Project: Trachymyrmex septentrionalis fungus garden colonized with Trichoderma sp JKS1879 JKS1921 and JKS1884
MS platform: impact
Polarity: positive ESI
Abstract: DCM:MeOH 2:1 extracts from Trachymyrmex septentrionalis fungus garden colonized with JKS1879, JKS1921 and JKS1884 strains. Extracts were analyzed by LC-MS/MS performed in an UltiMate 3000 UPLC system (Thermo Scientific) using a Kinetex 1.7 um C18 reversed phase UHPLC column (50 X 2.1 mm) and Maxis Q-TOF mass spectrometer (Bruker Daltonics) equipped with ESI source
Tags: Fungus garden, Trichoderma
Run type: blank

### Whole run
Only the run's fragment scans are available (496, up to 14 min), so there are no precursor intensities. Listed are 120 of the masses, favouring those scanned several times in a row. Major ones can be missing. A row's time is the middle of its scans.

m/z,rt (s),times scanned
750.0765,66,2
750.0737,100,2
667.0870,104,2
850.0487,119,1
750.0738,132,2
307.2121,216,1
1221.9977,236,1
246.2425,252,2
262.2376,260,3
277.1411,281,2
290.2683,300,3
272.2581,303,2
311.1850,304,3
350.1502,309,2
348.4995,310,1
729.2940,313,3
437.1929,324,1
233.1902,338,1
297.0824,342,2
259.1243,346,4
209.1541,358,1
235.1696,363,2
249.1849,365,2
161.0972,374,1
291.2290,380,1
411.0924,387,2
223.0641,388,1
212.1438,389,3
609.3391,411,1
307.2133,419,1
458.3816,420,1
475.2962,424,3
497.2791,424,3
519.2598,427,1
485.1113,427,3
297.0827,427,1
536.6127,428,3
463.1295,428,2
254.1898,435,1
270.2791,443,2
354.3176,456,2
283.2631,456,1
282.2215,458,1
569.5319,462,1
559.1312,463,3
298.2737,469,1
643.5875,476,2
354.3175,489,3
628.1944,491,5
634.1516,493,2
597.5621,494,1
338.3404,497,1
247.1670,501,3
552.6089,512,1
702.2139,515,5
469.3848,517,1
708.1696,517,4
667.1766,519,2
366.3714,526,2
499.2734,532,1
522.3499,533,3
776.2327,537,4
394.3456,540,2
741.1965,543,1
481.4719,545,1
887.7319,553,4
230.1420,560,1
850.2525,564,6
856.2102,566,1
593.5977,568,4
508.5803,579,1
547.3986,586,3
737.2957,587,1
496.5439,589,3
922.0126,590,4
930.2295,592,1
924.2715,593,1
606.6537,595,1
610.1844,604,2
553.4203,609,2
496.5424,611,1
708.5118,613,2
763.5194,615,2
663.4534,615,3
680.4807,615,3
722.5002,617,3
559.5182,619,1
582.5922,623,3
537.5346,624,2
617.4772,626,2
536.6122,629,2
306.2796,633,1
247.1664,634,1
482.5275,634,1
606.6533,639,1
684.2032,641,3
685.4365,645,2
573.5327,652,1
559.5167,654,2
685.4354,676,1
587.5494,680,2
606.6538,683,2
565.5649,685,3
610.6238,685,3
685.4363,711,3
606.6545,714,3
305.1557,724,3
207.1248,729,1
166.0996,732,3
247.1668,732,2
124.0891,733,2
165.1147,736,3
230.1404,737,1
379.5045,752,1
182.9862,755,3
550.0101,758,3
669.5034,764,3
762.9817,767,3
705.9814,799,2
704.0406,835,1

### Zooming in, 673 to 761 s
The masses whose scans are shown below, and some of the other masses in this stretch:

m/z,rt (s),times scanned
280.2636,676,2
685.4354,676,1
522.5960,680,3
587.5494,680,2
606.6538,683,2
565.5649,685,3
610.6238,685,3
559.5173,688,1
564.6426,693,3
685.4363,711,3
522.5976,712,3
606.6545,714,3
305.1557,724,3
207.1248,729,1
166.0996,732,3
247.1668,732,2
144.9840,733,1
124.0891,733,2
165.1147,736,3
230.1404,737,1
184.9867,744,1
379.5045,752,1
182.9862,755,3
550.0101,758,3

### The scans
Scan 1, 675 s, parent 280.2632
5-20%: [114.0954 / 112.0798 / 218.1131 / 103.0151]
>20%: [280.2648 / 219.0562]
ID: Ion formula probably C18H34NO+.

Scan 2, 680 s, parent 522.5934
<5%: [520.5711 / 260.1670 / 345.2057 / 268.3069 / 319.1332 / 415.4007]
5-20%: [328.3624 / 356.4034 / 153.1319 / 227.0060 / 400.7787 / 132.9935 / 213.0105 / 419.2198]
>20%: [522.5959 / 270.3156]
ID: Ion formula probably C36H76N+. This scan alone may not settle the call.

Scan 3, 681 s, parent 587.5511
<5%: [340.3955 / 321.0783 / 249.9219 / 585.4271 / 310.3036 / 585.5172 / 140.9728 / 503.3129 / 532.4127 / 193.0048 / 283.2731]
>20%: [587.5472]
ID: The ion is C36H72N2NaO2+. Another ion of the same compound would help confirm this.

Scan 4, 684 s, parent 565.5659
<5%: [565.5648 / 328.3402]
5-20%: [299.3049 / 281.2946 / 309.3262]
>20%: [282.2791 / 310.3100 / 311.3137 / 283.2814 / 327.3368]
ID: [M+H]+ of C36H72N2O2; probably N-[2-(hexadecanoylamino)ethyl]octadecanamide, CCCCCCCCCCCCCCCCCC(=O)NCCNC(=O)CCCCCCCCCCCCCCC or a near isomer. Confidence 0.73.
Annotated peaks: 565.5648 C36H73N2O2+ precursor | 327.3368 C20H43N2O+ | 310.3100 C20H40NO+ | 309.3262 C20H41N2+ | 282.2791 C18H36NO+ | 281.2946 C18H37N2+

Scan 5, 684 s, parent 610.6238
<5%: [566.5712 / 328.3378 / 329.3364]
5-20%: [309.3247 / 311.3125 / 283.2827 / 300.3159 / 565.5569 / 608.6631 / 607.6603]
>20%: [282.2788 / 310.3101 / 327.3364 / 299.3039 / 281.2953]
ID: Formula candidates: C38H80N3O2+ 0.12. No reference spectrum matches.

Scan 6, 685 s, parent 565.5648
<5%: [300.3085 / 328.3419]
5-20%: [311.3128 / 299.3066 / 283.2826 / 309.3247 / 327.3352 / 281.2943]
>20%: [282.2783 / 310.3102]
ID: Ion formula probably C36H73N2O2+. This spectrum alone may not be enough to confirm it.

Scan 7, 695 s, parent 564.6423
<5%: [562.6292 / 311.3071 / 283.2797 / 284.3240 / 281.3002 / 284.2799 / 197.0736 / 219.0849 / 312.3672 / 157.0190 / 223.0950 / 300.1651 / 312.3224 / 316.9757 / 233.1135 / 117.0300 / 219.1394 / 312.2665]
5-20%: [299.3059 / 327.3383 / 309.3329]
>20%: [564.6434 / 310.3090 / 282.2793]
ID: Ion formula probably C39H82N+. This scan alone may not settle the call.

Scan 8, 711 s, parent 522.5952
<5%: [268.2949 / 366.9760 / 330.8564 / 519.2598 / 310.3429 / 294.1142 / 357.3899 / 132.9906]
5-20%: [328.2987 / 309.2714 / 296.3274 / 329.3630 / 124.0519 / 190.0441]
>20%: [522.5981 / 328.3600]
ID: Ion formula probably C36H76N+. This scan alone may not settle the call.

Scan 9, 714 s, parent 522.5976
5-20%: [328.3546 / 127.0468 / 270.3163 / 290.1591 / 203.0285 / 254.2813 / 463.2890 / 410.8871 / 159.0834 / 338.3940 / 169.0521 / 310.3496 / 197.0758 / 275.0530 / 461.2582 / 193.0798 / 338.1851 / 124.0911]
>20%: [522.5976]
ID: The ion is C36H76N+. This scan alone may not settle the call.

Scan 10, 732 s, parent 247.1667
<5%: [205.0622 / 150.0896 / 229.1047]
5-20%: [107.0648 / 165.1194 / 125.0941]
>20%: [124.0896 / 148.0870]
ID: The ion is C12H19N6+. Another ion of the same compound would help confirm this. Much of the strong signal is not assigned to this ion.

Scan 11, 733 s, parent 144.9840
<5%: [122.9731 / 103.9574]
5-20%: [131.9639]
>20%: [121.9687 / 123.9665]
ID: Ion formula probably C5H2N2NaS+. This scan alone may not settle the call. Much of the strong signal is not assigned to this ion.

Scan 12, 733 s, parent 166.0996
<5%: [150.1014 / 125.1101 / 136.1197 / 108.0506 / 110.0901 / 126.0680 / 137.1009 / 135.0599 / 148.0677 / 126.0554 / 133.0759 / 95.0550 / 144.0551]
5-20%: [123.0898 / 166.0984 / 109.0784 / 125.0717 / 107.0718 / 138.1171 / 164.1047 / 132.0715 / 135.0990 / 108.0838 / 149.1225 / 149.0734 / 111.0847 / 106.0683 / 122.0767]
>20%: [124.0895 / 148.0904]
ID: Losses from the precursor: H2O to 148.0904, C2H2O to 124.0895. No confident formula. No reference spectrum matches.

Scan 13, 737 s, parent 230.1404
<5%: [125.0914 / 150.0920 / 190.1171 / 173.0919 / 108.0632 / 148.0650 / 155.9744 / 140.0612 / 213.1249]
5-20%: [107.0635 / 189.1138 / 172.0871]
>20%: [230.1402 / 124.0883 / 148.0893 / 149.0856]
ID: Ion formula probably C12H16N5+. Another ion of the same compound would help confirm this.

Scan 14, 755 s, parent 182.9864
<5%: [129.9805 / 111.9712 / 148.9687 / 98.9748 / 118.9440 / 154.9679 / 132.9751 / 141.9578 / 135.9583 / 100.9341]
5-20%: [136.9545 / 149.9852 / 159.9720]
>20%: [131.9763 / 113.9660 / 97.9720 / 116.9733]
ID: Reads as inorganic or metal-containing ion. Confidence 0.80.

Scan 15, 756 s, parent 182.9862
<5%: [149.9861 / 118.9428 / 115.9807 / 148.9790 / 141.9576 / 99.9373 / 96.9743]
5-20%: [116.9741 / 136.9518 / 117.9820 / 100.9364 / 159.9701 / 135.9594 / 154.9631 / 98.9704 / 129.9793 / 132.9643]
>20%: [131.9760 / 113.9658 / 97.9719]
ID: Reads as inorganic or metal-containing ion. Confidence 0.80.

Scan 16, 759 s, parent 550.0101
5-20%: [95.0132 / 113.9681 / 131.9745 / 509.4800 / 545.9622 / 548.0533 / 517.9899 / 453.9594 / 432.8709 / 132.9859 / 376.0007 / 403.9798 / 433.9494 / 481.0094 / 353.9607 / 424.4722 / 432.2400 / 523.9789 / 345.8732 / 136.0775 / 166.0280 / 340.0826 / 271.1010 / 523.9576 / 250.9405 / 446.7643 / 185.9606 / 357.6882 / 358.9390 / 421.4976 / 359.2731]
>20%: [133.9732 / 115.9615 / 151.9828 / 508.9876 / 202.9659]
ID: Fragments with one fitting formula: 136.0775 C8H10NO+, 95.0132 C5H3O2+. No confident formula. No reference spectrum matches.

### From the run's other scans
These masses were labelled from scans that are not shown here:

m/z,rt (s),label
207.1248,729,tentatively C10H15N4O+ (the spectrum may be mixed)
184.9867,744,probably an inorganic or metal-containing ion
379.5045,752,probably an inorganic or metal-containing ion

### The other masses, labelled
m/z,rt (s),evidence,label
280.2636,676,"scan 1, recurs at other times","tentatively C18H34NO+ (perhaps background, or a peak's tail)"
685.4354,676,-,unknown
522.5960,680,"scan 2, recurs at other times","tentatively C36H76N+ (perhaps background, or a peak's tail)"
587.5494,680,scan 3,probably C36H72N2NaO2+
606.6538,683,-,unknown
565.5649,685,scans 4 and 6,"likely N-[2-(hexadecanoylamino)ethyl]octadecanamide or an isomer, C36H72N2O2 [M+H]+, usually a lab contaminant"
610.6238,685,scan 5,unknown
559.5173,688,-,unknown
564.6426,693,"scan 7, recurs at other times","tentatively C39H82N+ (perhaps background, or a peak's tail)"
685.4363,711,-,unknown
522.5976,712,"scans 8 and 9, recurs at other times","tentatively C36H76N+ (perhaps background, or a peak's tail)"
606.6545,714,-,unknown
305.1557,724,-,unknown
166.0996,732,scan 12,unknown
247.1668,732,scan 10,probably C12H19N6+ (the spectrum may be mixed)
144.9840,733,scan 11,tentatively C5H2N2NaS+ (the spectrum may be mixed)
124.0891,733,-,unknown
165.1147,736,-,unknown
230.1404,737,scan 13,tentatively C12H16N5+
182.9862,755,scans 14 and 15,probably an inorganic or metal-containing ion
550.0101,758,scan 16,unknown